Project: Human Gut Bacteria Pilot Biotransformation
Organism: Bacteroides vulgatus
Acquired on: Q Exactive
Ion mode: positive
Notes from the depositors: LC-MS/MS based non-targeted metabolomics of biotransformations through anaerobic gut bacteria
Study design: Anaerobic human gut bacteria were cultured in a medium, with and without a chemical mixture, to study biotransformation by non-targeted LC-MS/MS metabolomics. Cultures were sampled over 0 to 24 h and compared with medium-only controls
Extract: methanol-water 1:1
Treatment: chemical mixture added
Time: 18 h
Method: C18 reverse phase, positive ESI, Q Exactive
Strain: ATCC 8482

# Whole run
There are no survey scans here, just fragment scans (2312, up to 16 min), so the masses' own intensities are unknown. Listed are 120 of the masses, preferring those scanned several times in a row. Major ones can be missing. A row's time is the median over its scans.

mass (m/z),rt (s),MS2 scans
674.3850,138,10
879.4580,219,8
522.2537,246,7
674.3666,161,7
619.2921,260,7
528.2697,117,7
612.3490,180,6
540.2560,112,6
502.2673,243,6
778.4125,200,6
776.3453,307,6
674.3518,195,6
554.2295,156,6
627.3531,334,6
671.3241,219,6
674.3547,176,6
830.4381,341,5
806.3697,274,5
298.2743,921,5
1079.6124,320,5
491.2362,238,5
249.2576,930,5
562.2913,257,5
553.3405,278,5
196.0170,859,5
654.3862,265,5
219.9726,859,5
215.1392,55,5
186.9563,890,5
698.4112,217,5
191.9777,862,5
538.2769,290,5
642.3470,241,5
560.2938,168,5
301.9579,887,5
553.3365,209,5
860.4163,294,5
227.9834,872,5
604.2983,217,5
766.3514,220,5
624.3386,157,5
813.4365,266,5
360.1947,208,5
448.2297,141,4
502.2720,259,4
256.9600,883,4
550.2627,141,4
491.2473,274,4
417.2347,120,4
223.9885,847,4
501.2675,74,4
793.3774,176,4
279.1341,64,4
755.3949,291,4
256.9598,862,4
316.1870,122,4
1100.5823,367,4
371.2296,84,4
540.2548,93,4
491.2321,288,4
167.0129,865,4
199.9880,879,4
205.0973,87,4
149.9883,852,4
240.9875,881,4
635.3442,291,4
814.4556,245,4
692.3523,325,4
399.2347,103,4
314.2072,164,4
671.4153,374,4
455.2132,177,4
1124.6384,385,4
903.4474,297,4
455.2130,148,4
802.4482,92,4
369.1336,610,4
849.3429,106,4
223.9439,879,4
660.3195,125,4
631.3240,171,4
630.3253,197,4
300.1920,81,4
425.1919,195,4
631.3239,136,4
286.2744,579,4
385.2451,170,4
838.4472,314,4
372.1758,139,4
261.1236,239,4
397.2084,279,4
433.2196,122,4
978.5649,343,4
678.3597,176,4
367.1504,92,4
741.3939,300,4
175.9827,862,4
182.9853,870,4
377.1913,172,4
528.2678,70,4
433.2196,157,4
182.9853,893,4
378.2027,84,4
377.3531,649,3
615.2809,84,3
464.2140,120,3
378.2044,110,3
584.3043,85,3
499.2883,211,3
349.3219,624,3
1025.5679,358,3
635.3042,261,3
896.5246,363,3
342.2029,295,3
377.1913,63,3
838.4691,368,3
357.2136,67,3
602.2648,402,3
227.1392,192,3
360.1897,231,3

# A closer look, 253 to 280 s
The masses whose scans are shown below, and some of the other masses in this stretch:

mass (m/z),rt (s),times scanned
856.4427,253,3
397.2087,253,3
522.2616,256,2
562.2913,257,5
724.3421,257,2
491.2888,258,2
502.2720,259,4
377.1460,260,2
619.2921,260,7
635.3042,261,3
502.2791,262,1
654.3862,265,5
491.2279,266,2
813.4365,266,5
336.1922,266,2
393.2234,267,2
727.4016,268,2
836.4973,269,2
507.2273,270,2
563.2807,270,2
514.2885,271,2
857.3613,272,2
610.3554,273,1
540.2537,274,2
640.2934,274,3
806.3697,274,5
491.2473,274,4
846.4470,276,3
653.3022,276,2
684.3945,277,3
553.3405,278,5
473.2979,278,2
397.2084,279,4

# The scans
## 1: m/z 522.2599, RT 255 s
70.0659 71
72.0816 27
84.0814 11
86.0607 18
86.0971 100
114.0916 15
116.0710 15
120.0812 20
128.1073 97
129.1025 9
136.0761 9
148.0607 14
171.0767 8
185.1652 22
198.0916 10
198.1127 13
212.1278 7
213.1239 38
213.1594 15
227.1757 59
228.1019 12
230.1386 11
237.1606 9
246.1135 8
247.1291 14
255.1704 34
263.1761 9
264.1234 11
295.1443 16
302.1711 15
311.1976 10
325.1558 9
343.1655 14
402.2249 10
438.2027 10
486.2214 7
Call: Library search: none. Formula: undetermined. Low-mass fragments fit 171.0767 C7H11N2O3+, 148.0607 C5H10NO4+, 136.0761 C8H10NO+, 129.1025 C6H13N2O+, 128.1073 C7H14NO+, 120.0812 C8H10N+, 116.0710 C5H10NO2+, 114.0916 C6H12NO+, 86.0971 C5H12N+, 86.0607 C4H8NO+, 84.0814 C5H10N+. Possible markers: 120.0812 (phenylalanine immonium), 86.0971 (leucine or isoleucine immonium).

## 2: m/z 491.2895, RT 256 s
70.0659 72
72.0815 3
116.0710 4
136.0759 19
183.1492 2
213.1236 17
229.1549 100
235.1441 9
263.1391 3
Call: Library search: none. Tentative formulas, best first: C23H44N2O7P+ 0.11. Low-mass fragments fit 136.0759 C8H10NO+, 70.0659 C4H8N+. Possible markers: 136.0759 (tyrosine immonium), 70.0659 (proline immonium).

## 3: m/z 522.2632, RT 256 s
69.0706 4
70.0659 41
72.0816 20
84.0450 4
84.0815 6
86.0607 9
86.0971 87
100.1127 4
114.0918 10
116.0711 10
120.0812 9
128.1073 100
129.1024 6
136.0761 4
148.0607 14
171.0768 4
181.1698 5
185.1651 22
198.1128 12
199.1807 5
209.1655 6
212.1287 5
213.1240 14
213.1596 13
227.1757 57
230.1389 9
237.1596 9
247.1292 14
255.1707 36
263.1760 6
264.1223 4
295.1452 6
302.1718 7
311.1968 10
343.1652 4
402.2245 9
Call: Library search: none. Tentative formulas, best first: C26H40N3O6S+ 0.20. Low-mass fragments fit 148.0607 C5H10NO4+, 129.1024 C6H13N2O+, 128.1073 C7H14NO+, 120.0812 C8H10N+, 116.0711 C5H10NO2+, 114.0918 C6H12NO+, 86.0971 C5H12N+, 86.0607 C4H8NO+, 84.0815 C5H10N+. Possible markers: 86.0971 (leucine or isoleucine immonium).

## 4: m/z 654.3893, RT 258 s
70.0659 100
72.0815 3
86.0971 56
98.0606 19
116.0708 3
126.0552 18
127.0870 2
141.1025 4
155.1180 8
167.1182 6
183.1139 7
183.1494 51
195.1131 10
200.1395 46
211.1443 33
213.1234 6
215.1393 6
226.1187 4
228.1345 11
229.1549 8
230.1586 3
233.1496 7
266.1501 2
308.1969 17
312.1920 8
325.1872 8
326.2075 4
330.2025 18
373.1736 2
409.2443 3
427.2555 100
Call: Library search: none. Formula: undetermined. Low-mass fragments fit 167.1182 C9H15N2O+, 155.1180 C8H15N2O+, 126.0552 C6H8NO2+, 98.0606 C5H8NO+, 86.0971 C5H12N+, 70.0659 C4H8N+. Possible markers: 86.0971 (leucine or isoleucine immonium), 70.0659 (proline immonium).

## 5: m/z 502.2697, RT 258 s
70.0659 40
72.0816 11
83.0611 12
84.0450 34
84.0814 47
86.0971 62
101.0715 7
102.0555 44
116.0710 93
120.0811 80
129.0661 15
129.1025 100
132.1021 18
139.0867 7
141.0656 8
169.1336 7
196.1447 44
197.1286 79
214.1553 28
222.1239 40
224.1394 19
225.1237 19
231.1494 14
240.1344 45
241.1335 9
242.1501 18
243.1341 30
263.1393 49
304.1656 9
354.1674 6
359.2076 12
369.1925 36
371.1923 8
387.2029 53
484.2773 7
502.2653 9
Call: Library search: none. Tentative formulas, best first: C22H40N5O6S+ 0.18. Low-mass fragments fit 169.1336 C9H17N2O+, 141.0656 C6H9N2O2+, 139.0867 C7H11N2O+, 132.1021 C6H14NO2+, 129.1025 C6H13N2O+, 129.0661 C5H9N2O2+, 120.0811 C8H10N+, 116.0710 C5H10NO2+, 102.0555 C4H8NO2+, 101.0715 C4H9N2O+, 86.0971 C5H12N+, 84.0814 C5H10N+, 84.0450 C4H6NO+, 83.0611 C4H7N2+. Possible markers: 120.0811 (phenylalanine immonium), 86.0971 (leucine or isoleucine immonium), 84.0814 (lysine or pipecolate immonium).

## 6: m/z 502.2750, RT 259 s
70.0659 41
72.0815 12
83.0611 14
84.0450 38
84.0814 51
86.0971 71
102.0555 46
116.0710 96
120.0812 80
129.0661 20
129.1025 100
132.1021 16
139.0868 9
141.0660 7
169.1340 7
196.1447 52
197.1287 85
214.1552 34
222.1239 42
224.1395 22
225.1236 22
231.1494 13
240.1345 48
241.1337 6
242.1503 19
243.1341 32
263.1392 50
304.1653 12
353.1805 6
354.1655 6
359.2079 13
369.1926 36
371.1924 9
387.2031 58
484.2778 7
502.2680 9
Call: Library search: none. Formula: undetermined. Low-mass fragments fit 169.1340 C9H17N2O+, 141.0660 C6H9N2O2+, 139.0868 C7H11N2O+, 132.1021 C6H14NO2+, 129.1025 C6H13N2O+, 129.0661 C5H9N2O2+, 120.0812 C8H10N+, 116.0710 C5H10NO2+, 102.0555 C4H8NO2+, 86.0971 C5H12N+, 84.0814 C5H10N+, 84.0450 C4H6NO+, 83.0611 C4H7N2+, 72.0815 C4H10N+, 70.0659 C4H8N+. Possible markers: 120.0812 (phenylalanine immonium), 86.0971 (leucine or isoleucine immonium), 84.0814 (lysine or pipecolate immonium).

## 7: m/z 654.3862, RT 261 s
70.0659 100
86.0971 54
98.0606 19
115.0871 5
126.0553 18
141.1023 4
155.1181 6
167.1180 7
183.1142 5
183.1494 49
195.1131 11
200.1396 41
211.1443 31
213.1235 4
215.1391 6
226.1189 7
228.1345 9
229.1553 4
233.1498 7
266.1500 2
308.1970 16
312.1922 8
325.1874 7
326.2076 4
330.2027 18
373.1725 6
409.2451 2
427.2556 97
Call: Tentatively CCC(C)C(NC(=O)C(N)CC(N)=O)C(=O)N1CCCC1C(=O)N1CCCC1C(=O)NC(CC(C)C)C(=O)NC(C(=O)O)C(C)O or a related isomer (C30H51N7O9, [M+H]+). Class: Polypeptides.
Peaks:
m/z 427.2556 C20H35N4O6+
m/z 373.1725 C15H25N4O7+
m/z 330.2027 C15H28N3O5+
m/z 326.2076 C16H28N3O4+
m/z 312.1922 C15H26N3O4+
m/z 308.1970 C16H26N3O3+
m/z 233.1498 C10H21N2O4+
m/z 229.1553 C11H21N2O3+
m/z 228.1345 C10H18N3O3+
m/z 226.1189 C10H16N3O3+
m/z 215.1391 C10H19N2O3+
m/z 211.1443 C11H19N2O2+
m/z 200.1396 C9H18N3O2+
m/z 195.1131 C10H15N2O2+
m/z 183.1494 C10H19N2O+
m/z 167.1180 C9H15N2O+
m/z 155.1181 C8H15N2O+
m/z 126.0553 C6H8NO2+
m/z 115.0871 C5H11N2O+
m/z 98.0606 C5H8NO+
m/z 86.0971 C5H12N+
m/z 70.0659 C4H8N+

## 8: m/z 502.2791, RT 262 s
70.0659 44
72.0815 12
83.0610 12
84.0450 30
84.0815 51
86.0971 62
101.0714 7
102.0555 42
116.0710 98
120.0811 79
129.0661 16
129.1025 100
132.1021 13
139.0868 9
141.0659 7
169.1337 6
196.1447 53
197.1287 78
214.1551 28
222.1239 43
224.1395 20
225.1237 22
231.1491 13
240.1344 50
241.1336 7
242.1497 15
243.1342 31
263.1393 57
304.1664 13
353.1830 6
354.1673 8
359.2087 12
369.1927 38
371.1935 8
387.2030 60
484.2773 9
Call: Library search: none. Formula: undetermined. Low-mass fragments fit 169.1337 C9H17N2O+, 141.0659 C6H9N2O2+, 139.0868 C7H11N2O+, 132.1021 C6H14NO2+, 129.1025 C6H13N2O+, 129.0661 C5H9N2O2+, 120.0811 C8H10N+, 116.0710 C5H10NO2+, 102.0555 C4H8NO2+, 101.0714 C4H9N2O+, 86.0971 C5H12N+, 84.0815 C5H10N+, 84.0450 C4H6NO+, 83.0610 C4H7N2+, 72.0815 C4H10N+, 70.0659 C4H8N+. Possible markers: 120.0811 (phenylalanine immonium), 86.0971 (leucine or isoleucine immonium), 84.0815 (lysine or pipecolate immonium).

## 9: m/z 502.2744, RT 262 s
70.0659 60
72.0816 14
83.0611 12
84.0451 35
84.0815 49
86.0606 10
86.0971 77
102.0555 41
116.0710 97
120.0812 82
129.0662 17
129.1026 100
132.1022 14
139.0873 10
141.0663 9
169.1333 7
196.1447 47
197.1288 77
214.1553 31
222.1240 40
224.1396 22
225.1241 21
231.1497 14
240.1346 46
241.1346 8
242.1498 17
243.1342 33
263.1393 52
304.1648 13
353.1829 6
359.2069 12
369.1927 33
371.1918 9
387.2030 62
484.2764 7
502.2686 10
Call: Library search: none. Formula: undetermined. Low-mass fragments fit 141.0663 C6H9N2O2+, 139.0873 C7H11N2O+, 132.1022 C6H14NO2+, 129.1026 C6H13N2O+, 129.0662 C5H9N2O2+, 120.0812 C8H10N+, 116.0710 C5H10NO2+, 102.0555 C4H8NO2+, 86.0971 C5H12N+, 86.0606 C4H8NO+, 84.0815 C5H10N+, 84.0451 C4H6NO+, 83.0611 C4H7N2+. Possible markers: 120.0812 (phenylalanine immonium), 86.0971 (leucine or isoleucine immonium), 84.0815 (lysine or pipecolate immonium).

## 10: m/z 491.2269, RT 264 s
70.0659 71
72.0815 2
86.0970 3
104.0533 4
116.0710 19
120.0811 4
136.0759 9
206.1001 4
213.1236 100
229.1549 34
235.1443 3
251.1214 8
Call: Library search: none. Formula: undetermined. Low-mass fragments fit 136.0759 C8H10NO+, 116.0710 C5H10NO2+, 70.0659 C4H8N+. Possible markers: 70.0659 (proline immonium).

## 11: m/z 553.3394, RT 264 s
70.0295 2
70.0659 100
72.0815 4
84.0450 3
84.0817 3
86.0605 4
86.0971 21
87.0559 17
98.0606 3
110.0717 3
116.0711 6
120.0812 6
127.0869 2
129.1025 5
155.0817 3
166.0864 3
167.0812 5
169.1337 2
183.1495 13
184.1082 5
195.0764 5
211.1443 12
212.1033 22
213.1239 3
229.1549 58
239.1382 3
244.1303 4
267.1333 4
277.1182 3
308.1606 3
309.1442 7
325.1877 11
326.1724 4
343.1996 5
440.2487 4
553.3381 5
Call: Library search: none. Formula: undetermined. Low-mass fragments fit 120.0812 C8H10N+, 116.0711 C5H10NO2+, 87.0559 C3H7N2O+, 86.0971 C5H12N+. Possible markers: 86.0971 (leucine or isoleucine immonium).

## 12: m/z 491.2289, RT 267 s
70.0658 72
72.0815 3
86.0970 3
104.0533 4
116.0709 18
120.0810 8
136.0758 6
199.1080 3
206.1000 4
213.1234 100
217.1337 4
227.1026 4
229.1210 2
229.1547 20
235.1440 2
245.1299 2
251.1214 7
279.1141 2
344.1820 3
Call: Best ion formula, uncertain: C19H35N6O7S+. The call may need more than this one scan.
Peaks:
m/z 251.1214 C13H19N2OS+
m/z 229.1547 C11H21N2O3+
m/z 213.1234 C10H17N2O3+
m/z 136.0758 C8H10NO+
m/z 120.0810 C8H10N+
m/z 116.0709 C5H10NO2+
m/z 104.0533 C4H10NS+
m/z 70.0658 C4H8N+

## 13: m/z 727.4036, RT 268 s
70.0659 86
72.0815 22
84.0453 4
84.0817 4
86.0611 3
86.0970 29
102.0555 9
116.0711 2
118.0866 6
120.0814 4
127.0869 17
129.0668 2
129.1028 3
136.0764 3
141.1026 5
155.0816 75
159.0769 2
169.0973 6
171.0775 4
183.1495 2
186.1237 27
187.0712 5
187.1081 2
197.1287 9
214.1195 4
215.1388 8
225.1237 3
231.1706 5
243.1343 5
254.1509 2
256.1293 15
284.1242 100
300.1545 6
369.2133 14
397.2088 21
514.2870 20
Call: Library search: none. Formula: undetermined. Low-mass fragments fit 169.0973 C8H13N2O2+, 155.0816 C7H11N2O2+, 141.1026 C7H13N2O+, 127.0869 C6H11N2O+, 118.0866 C5H12NO2+, 102.0555 C4H8NO2+, 86.0970 C5H12N+, 72.0815 C4H10N+, 70.0659 C4H8N+. Possible markers: 86.0970 (leucine or isoleucine immonium), 70.0659 (proline immonium).

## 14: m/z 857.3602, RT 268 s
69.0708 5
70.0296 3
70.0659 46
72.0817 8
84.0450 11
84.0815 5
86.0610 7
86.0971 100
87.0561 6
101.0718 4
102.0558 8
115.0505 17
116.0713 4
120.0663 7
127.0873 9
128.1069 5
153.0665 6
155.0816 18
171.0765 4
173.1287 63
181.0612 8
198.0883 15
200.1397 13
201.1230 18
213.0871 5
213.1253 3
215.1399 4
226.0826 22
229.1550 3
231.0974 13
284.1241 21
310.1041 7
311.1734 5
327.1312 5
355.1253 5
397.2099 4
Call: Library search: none. Formula: undetermined. Low-mass fragments fit 173.1287 C8H17N2O2+, 155.0816 C7H11N2O2+, 153.0665 C7H9N2O2+, 128.1069 C7H14NO+, 127.0873 C6H11N2O+, 120.0663 C4H10NO3+, 115.0505 C4H7N2O2+, 102.0558 C4H8NO2+, 86.0971 C5H12N+, 84.0815 C5H10N+, 84.0450 C4H6NO+. Possible markers: 86.0971 (leucine or isoleucine immonium).

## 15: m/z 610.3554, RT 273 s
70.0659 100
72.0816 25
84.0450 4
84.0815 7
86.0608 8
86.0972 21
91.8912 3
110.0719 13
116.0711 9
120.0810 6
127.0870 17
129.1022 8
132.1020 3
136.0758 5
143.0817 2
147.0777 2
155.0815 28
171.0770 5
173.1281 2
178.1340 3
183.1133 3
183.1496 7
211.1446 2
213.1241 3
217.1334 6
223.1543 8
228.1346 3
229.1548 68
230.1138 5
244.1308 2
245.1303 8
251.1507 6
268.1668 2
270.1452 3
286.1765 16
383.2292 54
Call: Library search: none. Formula: undetermined. Low-mass fragments fit 155.0815 C7H11N2O2+, 129.1022 C6H13N2O+, 127.0870 C6H11N2O+, 120.0810 C8H10N+, 116.0711 C5H10NO2+, 110.0719 C5H8N3+, 86.0972 C5H12N+, 86.0608 C4H8NO+, 84.0815 C5H10N+, 70.0659 C4H8N+. Possible markers: 86.0972 (leucine or isoleucine immonium), 70.0659 (proline immonium).

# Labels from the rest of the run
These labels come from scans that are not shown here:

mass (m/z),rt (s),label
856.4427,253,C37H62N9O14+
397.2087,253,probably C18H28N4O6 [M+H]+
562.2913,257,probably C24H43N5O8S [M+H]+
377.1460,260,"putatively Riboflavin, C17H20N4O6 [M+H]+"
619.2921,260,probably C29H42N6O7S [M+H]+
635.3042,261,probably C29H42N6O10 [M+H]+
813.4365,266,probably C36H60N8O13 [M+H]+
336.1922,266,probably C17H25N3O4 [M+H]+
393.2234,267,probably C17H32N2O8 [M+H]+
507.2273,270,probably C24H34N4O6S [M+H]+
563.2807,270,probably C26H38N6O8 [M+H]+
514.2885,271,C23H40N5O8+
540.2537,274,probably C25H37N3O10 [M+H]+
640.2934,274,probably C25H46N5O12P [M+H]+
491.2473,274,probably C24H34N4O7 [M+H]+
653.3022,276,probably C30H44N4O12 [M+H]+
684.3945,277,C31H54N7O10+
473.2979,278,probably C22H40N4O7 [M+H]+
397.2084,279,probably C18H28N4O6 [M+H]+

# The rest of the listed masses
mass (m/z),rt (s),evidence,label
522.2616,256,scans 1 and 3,unknown
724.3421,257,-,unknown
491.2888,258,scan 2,unknown
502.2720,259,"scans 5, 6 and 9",unknown
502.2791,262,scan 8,unknown
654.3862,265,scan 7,"tentatively CCC(C)C(NC(=O)C(N)CC(N)=O)C(=O)N1CCCC1C(=O)N1CCCC1C(=O)NC(CC(C)C)C(=O)NC(C(=O)O)C(C)O or an isomer, C30H51N7O9 [M+H]+"
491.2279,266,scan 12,tentatively C19H35N6O7S+
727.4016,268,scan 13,unknown
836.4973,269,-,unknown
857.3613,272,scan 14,unknown
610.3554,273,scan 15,unknown
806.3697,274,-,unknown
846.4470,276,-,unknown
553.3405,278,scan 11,unknown